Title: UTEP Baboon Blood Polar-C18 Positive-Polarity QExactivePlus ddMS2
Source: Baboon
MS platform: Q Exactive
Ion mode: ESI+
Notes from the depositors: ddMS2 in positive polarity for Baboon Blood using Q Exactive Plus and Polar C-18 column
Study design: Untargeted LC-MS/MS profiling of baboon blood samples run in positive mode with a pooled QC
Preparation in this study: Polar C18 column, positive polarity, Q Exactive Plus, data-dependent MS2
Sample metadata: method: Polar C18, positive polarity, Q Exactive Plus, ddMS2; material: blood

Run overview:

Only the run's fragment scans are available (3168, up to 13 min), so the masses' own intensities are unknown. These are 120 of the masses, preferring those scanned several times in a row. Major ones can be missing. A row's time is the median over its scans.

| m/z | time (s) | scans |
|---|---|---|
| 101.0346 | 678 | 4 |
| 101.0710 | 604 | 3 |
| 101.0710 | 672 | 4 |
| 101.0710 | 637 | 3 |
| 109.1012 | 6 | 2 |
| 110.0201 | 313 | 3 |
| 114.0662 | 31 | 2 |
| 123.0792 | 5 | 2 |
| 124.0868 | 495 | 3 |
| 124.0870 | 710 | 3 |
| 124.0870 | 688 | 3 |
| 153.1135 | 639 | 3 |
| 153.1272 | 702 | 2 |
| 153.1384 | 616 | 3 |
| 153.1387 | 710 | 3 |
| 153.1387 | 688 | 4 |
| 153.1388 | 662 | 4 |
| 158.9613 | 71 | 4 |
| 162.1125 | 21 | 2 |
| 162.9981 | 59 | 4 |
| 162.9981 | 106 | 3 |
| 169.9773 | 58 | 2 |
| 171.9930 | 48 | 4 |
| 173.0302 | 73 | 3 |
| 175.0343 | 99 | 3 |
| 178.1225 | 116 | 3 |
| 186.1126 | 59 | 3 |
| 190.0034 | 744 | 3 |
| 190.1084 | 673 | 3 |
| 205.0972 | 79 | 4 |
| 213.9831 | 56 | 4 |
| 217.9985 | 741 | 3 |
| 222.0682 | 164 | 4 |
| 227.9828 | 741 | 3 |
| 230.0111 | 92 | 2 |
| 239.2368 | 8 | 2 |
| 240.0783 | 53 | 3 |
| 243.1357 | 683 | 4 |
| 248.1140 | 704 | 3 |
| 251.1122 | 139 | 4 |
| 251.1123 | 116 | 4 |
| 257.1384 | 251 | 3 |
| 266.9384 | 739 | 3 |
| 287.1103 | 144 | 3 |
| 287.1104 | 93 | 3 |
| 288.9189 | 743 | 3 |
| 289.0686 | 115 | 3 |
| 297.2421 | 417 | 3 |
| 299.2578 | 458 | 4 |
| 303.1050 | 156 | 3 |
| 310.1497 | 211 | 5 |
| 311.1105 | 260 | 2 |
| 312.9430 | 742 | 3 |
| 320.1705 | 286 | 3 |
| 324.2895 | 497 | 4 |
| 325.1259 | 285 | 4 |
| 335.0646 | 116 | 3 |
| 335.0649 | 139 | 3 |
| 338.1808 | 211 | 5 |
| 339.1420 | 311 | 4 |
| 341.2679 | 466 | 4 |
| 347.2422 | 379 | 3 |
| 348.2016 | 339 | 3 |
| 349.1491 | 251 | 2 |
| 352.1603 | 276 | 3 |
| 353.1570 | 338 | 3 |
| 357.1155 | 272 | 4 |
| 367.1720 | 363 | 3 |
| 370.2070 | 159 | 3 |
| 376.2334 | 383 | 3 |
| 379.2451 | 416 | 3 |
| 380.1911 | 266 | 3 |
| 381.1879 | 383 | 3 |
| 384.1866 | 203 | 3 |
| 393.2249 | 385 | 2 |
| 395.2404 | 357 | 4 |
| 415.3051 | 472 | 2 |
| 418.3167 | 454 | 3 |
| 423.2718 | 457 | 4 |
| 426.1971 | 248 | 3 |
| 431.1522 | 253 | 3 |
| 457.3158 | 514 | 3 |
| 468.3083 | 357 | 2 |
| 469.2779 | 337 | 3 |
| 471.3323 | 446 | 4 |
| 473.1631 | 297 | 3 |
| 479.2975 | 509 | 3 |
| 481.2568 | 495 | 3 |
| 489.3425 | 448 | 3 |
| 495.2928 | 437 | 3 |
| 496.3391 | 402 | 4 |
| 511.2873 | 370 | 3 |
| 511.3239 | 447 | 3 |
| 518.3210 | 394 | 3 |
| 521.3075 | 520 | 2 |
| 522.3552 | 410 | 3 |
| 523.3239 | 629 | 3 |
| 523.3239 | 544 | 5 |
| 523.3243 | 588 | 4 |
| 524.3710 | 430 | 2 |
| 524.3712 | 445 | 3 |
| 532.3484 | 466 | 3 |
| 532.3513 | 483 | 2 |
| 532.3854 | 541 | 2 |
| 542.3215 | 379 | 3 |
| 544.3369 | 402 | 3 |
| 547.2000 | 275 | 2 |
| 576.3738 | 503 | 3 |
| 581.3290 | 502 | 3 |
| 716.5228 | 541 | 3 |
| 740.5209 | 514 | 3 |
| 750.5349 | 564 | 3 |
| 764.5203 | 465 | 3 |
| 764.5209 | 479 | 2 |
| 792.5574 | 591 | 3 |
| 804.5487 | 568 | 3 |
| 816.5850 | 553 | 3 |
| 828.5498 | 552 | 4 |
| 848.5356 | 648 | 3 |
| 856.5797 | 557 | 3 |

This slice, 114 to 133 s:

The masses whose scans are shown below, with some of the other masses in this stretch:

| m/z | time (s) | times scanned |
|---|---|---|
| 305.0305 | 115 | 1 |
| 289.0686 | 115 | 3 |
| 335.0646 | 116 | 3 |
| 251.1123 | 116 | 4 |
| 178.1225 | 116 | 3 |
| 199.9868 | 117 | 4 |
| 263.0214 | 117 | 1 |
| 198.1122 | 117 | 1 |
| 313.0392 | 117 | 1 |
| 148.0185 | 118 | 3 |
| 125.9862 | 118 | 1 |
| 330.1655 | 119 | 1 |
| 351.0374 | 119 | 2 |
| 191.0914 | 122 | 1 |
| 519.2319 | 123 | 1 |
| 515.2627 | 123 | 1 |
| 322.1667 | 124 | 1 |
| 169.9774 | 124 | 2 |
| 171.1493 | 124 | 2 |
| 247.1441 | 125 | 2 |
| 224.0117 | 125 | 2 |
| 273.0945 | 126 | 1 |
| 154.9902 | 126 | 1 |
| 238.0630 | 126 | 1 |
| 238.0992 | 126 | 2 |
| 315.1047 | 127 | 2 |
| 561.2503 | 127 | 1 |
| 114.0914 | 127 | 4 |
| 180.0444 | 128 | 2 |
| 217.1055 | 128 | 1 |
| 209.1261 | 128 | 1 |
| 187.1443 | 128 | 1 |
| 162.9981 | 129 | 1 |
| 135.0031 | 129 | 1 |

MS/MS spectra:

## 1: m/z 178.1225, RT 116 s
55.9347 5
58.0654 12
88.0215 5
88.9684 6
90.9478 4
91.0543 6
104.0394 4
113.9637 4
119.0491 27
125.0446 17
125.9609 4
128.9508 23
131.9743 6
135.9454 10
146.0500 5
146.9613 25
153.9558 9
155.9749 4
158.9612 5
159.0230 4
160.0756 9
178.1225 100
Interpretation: [M]+ of C11H16NO; best candidate, uncertain: trimethyl(phenacyl)azanium, C[N+](C)(C)CC(=O)c1ccccc1.

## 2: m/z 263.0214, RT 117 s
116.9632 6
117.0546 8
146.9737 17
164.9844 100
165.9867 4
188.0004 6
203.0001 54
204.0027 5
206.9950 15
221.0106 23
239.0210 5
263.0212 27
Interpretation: Reads as iron adduct ion (FeC8H15O6+). Confidence 0.85.

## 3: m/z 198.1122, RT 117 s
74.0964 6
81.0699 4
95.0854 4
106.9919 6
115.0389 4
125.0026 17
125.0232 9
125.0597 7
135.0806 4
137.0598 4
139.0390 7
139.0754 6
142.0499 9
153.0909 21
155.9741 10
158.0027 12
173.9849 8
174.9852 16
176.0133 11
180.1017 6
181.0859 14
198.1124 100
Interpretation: Best ion formula, uncertain: C10H16NO3+. Confidence 0.76.
Peak formulas, by exact mass: 74.0964 = C4H12N+; 81.0699 = C6H9+; 95.0854 = C7H11+; 115.0389 = C5H7O3+ (loss of C5H9N); 125.0232 = C6H5O3+ (loss of C4H11N); 125.0597 = C7H9O2+ (loss of C3H7NO); 135.0806 = C9H11O+ (loss of CH5NO2); 137.0598 = C8H9O2+ (loss of C2H7NO); 139.0390 = C7H7O3+ (loss of C3H9N); 139.0754 = C8H11O2+ (loss of C2H5NO); 142.0499 = C6H8NO3+ (loss of C4H8); 153.0909 = C9H13O2+ (loss of CH3NO); 180.1017 = C10H14NO2+ (loss of H2O); 181.0859 = C10H13O3+ (loss of NH3); 198.1124 = C10H16NO3+ precursor

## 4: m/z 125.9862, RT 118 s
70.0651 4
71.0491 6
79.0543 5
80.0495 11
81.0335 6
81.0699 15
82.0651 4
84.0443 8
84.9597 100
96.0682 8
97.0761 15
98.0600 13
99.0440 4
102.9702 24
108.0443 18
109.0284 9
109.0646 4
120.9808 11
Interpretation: Reads as calcium adduct ion (CaC3H4NO2+). Confidence 0.65.

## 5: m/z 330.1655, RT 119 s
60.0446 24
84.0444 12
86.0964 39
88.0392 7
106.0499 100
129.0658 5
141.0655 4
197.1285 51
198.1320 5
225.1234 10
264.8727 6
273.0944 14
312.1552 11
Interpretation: Composition C14H24N3O6+; not identified further. Confidence 1.00. Class: Carboxylic acids and derivatives.
Peak formulas, by exact mass: 60.0446 = C2H6NO+; 84.0444 = C4H6NO+; 86.0964 = C5H12N+; 88.0392 = C3H6NO2+; 106.0499 = C3H8NO3+; 129.0658 = C5H9N2O2+; 141.0655 = C6H9N2O2+; 197.1285 = C10H17N2O2+; 225.1234 = C11H17N2O3+; 273.0944 = C10H15N3O6+•; 312.1552 = C14H22N3O5+ (loss of H2O)
Ranked candidates: Glu-Leu-Ser, CC(C)CC(NC(=O)C(N)CCC(=O)O)C(=O)NC(CO)C(=O)O as [M+H-H2O]+, p=0.12; CC(C)CC(NC(=O)C1CCC(=O)N1)C(=O)NC(CO)C(=O)O as [M+H]+ (in silico), p=0.07; Glu-Ile-Ser, CCC(C)C(NC(=O)C(N)CCC(=O)O)C(=O)NC(CO)C(=O)O as [M+H-H2O]+, p=0.04; something else, p=0.77

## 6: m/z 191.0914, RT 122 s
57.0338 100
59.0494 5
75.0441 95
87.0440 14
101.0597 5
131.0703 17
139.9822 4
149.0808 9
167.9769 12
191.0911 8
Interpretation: Composition C8H15O5+; not identified further. May be an in-source fragment. Confidence 0.99.
Peak formulas, by exact mass: 57.0338 = C3H5O+; 59.0494 = C3H7O+; 75.0441 = C3H7O2+; 87.0440 = C4H7O2+; 101.0597 = C5H9O2+ (loss of C3H6O3); 131.0703 = C6H11O3+ (loss of C2H4O2); 149.0808 = C6H13O4+ (loss of C2H2O); 191.0911 = C8H15O5+ precursor

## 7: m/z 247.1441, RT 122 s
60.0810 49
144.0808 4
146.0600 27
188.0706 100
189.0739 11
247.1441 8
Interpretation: Hypaphorine, C14H18N2O2, [M+H]+, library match (level 2). SMILES C[N+](C)(C)C(Cc1c[nH]c2ccccc12)C(=O)[O-]. (Carboxylic acids and derivatives).
Peak formulas, by exact mass: 60.0810 = C3H10N+ protonated trimethylamine; 144.0808 = C10H10N+; 146.0600 = C9H8NO+; 188.0706 = C11H10NO2+ (loss of C3H9N); 247.1441 = C14H19N2O2+ precursor

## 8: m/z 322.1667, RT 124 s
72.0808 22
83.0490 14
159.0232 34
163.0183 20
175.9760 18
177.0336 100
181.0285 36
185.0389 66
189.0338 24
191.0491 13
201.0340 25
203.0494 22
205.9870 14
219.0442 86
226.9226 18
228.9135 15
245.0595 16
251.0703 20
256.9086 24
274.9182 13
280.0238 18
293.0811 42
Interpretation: Low-mass fragments fit 83.0490 C5H7O+, 72.0808 C4H10N+. No formula scored well. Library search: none.

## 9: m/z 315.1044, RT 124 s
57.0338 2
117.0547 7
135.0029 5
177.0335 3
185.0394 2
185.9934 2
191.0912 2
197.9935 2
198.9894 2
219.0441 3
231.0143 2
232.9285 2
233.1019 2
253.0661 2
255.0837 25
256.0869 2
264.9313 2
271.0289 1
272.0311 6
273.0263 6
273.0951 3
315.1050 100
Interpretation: Likely formula C12H20O8 ([M+Na]+, ion C12H20NaO8+). Confidence 0.99.
Peak formulas, by exact mass: 57.0338 = C3H5O+; 117.0547 = C5H9O3+; 191.0912 = C8H15O5+; 233.1019 = C10H17O6+ (loss of C2H3NaO2); 255.0837 = C10H16NaO6+ (loss of C2H4O2); 273.0951 = C10H18NaO7+ (loss of C2H2O); 315.1050 = C12H20NaO8+ precursor
Ranked candidates for C12H20O8 [M+Na]+: [3-(2,3-diacetyloxypropoxy)-2-hydroxypropyl] acetate, CC(=O)OCC(O)COCC(COC(C)=O)OC(C)=O, p=0.26; CC(=O)OCC(COCC(CO)OC(C)=O)OC(C)=O, p=0.14; [2-(2,3-diacetyloxypropoxy)-3-hydroxypropyl] acetate, CC(=O)OCC(CO)OCC(COC(C)=O)OC(C)=O, p=0.06; [3-acetyloxy-2-(2-acetyloxy-1-methoxyethoxy)propyl] acetate, COC(COC(C)=O)OC(COC(C)=O)COC(C)=O, p=0.04; 2,3-diacetyloxypropyl 4,5-dihydroxypentanoate, CC(=O)OCC(COC(=O)CCC(O)CO)OC(C)=O, p=0.03; something else, p=0.47

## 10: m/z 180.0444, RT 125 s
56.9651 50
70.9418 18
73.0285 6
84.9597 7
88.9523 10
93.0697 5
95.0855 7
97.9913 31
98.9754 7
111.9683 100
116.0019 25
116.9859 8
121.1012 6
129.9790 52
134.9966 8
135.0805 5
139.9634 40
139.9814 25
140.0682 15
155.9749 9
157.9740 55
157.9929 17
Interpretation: Low-mass fragments fit 73.0285 C3H5O2+. No formula scored well. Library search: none.

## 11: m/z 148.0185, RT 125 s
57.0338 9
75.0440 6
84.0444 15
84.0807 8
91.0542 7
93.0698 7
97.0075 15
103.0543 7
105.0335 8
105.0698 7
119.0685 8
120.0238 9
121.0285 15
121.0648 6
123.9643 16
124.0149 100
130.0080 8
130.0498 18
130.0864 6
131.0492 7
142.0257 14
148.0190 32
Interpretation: Low-mass fragments fit 75.0440 C3H7O2+, 57.0338 C3H5O+. No formula scored well. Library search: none.

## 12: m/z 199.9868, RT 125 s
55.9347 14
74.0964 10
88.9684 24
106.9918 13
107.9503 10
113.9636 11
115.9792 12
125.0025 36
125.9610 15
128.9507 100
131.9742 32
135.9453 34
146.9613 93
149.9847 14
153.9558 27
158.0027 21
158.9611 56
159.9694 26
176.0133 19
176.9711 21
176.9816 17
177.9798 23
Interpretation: Reads as iron adduct ion (FeC5H8N2O3+). Confidence 0.95.

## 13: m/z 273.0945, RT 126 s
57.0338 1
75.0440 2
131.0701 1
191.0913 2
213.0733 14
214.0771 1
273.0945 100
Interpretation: Likely formula C10H18O7 ([M+Na]+, ion C10H18NaO7+). Confidence 0.99.
Peak formulas, by exact mass: 57.0338 = C3H5O+; 75.0440 = C3H7O2+; 131.0701 = C6H11O3+; 191.0913 = C8H15O5+ (loss of C2H3NaO2); 213.0733 = C8H14NaO5+ (loss of C2H4O2); 273.0945 = C10H18NaO7+ precursor
Ranked candidates for C10H18O7 [M+Na]+: [2-acetyloxy-3-(2,3-dihydroxypropoxy)propyl] acetate, CC(=O)OCC(COCC(O)CO)OC(C)=O, p=0.27; [3-(3-acetyloxy-2-hydroxypropoxy)-2-hydroxypropyl] acetate, CC(=O)OCC(O)COCC(O)COC(C)=O, p=0.13; CC(=O)OCC(COC(CO)CO)OC(C)=O (in silico), p=0.06; CC(=O)OCC(CO)OC(CO)COC(C)=O, p=0.05; [3-(2-acetyloxy-3-hydroxypropoxy)-2-hydroxypropyl] acetate, CC(=O)OCC(O)COCC(CO)OC(C)=O, p=0.03; something else, p=0.46

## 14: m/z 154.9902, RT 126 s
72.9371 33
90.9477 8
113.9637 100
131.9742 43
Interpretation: Reads as inorganic or metal-containing ion. Confidence 0.80.

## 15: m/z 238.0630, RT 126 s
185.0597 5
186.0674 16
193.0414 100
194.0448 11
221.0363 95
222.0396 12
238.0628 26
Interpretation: Composition C12H13ClNO2+; not identified further. Confidence 0.95.
Peak formulas, by exact mass: 193.0414 = C11H10ClO+ (loss of CH3NO); 221.0363 = C12H10ClO2+ (loss of NH3); 238.0628 = C12H13ClNO2+ precursor

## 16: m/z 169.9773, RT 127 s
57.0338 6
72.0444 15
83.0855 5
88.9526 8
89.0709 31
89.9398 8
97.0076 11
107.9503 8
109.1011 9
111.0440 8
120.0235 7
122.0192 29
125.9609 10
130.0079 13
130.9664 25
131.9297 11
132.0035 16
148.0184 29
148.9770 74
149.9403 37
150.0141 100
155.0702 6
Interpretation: No formula scored well. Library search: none.

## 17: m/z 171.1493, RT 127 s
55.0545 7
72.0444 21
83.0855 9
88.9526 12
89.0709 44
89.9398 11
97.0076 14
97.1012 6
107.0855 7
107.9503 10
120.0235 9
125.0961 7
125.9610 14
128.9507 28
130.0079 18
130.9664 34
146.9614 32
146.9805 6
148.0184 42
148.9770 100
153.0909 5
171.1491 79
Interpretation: Best ion formula, uncertain: C9H19N2O+. Some main peaks are unassigned, so the spectrum may be mixed.

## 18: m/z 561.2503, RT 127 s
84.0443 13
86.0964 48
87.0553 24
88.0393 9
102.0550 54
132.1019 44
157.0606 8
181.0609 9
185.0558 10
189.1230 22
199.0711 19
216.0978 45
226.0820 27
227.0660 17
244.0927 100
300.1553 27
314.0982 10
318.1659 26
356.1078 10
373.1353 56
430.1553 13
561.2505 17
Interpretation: Best ion formula, uncertain: C22H37N6O11+. Confidence 0.51.
Peak formulas, by exact mass: 84.0443 = C4H6NO+; 86.0964 = C5H12N+; 87.0553 = C3H7N2O+; 88.0393 = C3H6NO2+; 102.0550 = C4H8NO2+; 132.1019 = C6H14NO2+; 157.0606 = C6H9N2O3+; 181.0609 = C8H9N2O3+; 185.0558 = C7H9N2O4+; 189.1230 = C8H17N2O3+; 199.0711 = C8H11N2O4+; 216.0978 = C8H14N3O4+; 226.0820 = C9H12N3O4+; 227.0660 = C9H11N2O5+; 244.0927 = C9H14N3O5+; 300.1553 = C13H22N3O5+; 314.0982 = C12H16N3O7+; 318.1659 = C13H24N3O6+; 356.1078 = C14H18N3O8+; 373.1353 = C14H21N4O8+; 430.1553 = C16H24N5O9+; 561.2505 = C22H37N6O11+ precursor

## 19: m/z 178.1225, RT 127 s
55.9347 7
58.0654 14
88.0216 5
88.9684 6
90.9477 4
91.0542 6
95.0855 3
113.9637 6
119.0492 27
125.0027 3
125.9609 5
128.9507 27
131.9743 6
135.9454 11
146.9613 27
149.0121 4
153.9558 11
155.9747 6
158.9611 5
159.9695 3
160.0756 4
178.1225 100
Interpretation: Best ion formula, uncertain: C11H16NO+. This scan alone may not settle the call.

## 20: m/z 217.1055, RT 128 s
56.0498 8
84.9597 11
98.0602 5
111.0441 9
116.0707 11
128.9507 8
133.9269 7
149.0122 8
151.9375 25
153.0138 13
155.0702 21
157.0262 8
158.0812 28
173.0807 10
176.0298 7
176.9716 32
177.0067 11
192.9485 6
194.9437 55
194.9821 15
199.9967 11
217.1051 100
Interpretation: Best ion formula, uncertain: C9H14N4NaO+. This spectrum alone may not be enough to confirm it. Some main peaks are unassigned, so the spectrum may be mixed.

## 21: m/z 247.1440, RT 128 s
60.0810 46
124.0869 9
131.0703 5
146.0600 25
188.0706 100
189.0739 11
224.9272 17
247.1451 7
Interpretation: [M+H]+, C14H18N2O2, C[N+](C)(C)C(Cc1c[nH]c2ccccc12)C(=O)[O-], Hypaphorine [level 2]. Belongs to Carboxylic acids and derivatives.
Peak formulas, by exact mass: 60.0810 = C3H10N+ protonated trimethylamine; 146.0600 = C9H8NO+; 188.0706 = C11H10NO2+ (loss of C3H9N); 247.1451 = C14H19N2O2+ precursor

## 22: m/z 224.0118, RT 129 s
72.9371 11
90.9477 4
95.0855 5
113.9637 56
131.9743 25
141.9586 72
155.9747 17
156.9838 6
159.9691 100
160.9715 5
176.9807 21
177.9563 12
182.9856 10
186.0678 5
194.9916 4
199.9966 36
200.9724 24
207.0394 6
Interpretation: Reads as inorganic or metal-containing ion. Confidence 0.80.

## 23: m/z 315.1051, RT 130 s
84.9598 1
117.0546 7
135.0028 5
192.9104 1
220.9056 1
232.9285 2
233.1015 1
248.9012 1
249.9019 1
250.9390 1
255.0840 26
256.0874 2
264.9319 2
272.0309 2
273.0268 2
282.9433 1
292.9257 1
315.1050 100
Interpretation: Likely formula C12H20O8 ([M+Na]+, ion C12H20NaO8+). This scan alone may not settle the call. Confidence 0.93.
Peak formulas, by exact mass: 117.0546 = C5H9O3+; 233.1015 = C10H17O6+ (loss of C2H3NaO2); 255.0840 = C10H16NaO6+ (loss of C2H4O2); 315.1050 = C12H20NaO8+ precursor
Ranked candidates for C12H20O8 [M+Na]+: [3-(2,3-diacetyloxypropoxy)-2-hydroxypropyl] acetate, CC(=O)OCC(O)COCC(COC(C)=O)OC(C)=O, p=0.24; CC(=O)OCC(COCC(CO)OC(C)=O)OC(C)=O, p=0.13; [2-(2,3-diacetyloxypropoxy)-3-hydroxypropyl] acetate, CC(=O)OCC(CO)OCC(COC(C)=O)OC(C)=O, p=0.05; [3-acetyloxy-2-(2-acetyloxy-1-methoxyethoxy)propyl] acetate, COC(COC(C)=O)OC(COC(C)=O)COC(C)=O, p=0.04; 2,3-diacetyloxypropyl 4,5-dihydroxypentanoate, CC(=O)OCC(COC(=O)CCC(O)CO)OC(C)=O, p=0.03; something else, p=0.51

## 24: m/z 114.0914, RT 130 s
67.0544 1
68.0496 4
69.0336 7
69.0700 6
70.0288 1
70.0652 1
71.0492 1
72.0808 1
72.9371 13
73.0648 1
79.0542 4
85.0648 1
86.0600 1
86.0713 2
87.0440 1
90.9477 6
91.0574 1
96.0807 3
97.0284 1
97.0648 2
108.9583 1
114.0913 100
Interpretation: Likely formula C6H11NO ([M+H]+, ion C6H12NO+). Confidence 0.76.
Peak formulas, by exact mass: 67.0544 = C5H7+ (loss of CH5NO); 68.0496 = C4H6N+ (loss of C2H6O); 69.0336 = C4H5O+ (loss of C2H7N); 69.0700 = C5H9+ (loss of CH3NO); 70.0288 = C3H4NO+ (loss of C3H8); 70.0652 = C4H8N+ (loss of C2H4O); 71.0492 = C4H7O+ (loss of C2H5N); 72.0808 = C4H10N+ (loss of C2H2O); 73.0648 = C4H9O+ (loss of C2H3N); 79.0542 = C6H7+ (loss of H2O + NH3); 85.0648 = C5H9O+ (loss of CH3N); 86.0600 = C4H8NO+ (loss of C2H4); 96.0807 = C6H10N+ (loss of H2O); 97.0648 = C6H9O+ (loss of NH3); 114.0913 = C6H12NO+ precursor
Ranked candidates for C6H11NO [M+H]+: Caprolactam, OC1=NCCCCC1, p=0.25; 3-iminohexan-2-one, CCCC(=N)C(C)=O, p=0.05; something else, p=0.70

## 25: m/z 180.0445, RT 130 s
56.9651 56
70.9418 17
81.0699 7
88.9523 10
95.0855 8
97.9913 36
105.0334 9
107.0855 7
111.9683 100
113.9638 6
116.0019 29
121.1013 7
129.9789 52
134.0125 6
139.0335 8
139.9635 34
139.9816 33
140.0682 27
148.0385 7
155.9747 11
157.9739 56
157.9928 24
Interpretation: No formula scored well. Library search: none.

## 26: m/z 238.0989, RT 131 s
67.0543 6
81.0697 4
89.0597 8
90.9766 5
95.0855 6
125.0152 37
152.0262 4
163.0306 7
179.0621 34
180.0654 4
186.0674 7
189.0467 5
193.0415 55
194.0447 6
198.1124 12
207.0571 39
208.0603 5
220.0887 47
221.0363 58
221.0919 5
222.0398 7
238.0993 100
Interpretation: Composition C13H17ClNO+; not identified further. Confidence 1.00. Class: Benzene and substituted derivatives.
Peak formulas, by exact mass: 67.0543 = C5H7+; 81.0697 = C6H9+; 95.0855 = C7H11+; 125.0152 = C7H6Cl+; 152.0262 = C8H7ClN+ (loss of C5H10O); 163.0306 = C10H8Cl+ (loss of C3H9NO); 179.0621 = C11H12Cl+ (loss of C2H5NO); 186.0674 = C9H13ClNO+ (loss of C4H4); 189.0467 = C12H10Cl+; 193.0415 = C11H10ClO+ (loss of C2H7N); 207.0571 = C12H12ClO+ (loss of CH5N); 220.0887 = C13H15ClN+ (loss of H2O); 238.0993 = C13H17ClNO+ precursor

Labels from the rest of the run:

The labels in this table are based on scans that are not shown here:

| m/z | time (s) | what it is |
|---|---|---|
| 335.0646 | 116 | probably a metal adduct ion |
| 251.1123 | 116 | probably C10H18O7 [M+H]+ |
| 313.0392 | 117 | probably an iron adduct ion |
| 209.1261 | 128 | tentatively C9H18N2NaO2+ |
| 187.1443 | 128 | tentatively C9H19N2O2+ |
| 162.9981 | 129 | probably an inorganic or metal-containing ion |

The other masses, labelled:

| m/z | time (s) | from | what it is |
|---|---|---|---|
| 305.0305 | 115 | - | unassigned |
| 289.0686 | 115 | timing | probably [M+K]+ of the molecule that gives 251.1123 (C10H18O7) |
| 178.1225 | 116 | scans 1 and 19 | tentatively trimethyl(phenacyl)azanium, C11H16NO [M]+ |
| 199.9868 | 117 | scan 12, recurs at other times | probably an iron adduct ion (perhaps background, or a peak's tail) |
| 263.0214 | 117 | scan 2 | probably an iron adduct ion |
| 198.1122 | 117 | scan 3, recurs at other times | tentatively C10H16NO3+ (perhaps background, or a peak's tail) |
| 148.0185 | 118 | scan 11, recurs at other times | unassigned (perhaps background, or a peak's tail) |
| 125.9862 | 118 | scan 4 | probably a calcium adduct ion |
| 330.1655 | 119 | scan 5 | C14H24N3O6+ |
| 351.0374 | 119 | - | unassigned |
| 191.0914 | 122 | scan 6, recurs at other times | C8H15O5+ (perhaps background, or a peak's tail) |
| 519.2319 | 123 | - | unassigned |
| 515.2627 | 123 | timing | probably [2M+Na]+ of the molecule that gives 247.1441 (putatively Hypaphorine) |
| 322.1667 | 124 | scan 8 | unassigned |
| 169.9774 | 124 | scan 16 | unassigned |
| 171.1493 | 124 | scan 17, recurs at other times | tentatively C9H19N2O+ (the spectrum may be mixed) (perhaps background, or a peak's tail) |
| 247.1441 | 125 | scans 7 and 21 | putatively Hypaphorine, C14H18N2O2 [M+H]+ |
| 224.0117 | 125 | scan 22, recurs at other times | probably an inorganic or metal-containing ion (perhaps background, or a peak's tail) |
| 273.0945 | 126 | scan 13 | probably C10H18O7 [M+Na]+ |
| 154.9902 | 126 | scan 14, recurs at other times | probably an inorganic or metal-containing ion (perhaps background, or a peak's tail) |
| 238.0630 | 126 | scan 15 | C12H13ClNO2+ |
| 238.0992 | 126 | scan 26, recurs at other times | C13H17ClNO+ (perhaps background, or a peak's tail) |
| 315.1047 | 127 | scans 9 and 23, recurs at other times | probably C12H20O8 [M+Na]+ (perhaps background, or a peak's tail) |
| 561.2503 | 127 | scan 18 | tentatively C22H37N6O11+ |
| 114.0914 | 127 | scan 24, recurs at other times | probably C6H11NO [M+H]+ (perhaps background, or a peak's tail) |
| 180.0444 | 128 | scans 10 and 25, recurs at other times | unassigned (perhaps background, or a peak's tail) |
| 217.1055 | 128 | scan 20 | tentatively C9H14N4NaO+ (the spectrum may be mixed) |
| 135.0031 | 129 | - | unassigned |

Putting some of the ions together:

- At 116 s, 2 masses probably come from one molecule, C10H18O7: 251.1123 [M+H]+ and 289.0686 [M+K]+.
- At 125 s, 2 masses probably come from one molecule, putatively Hypaphorine (C14H18N2O2): 247.1441 [M+H]+ and 515.2627 [2M+Na]+.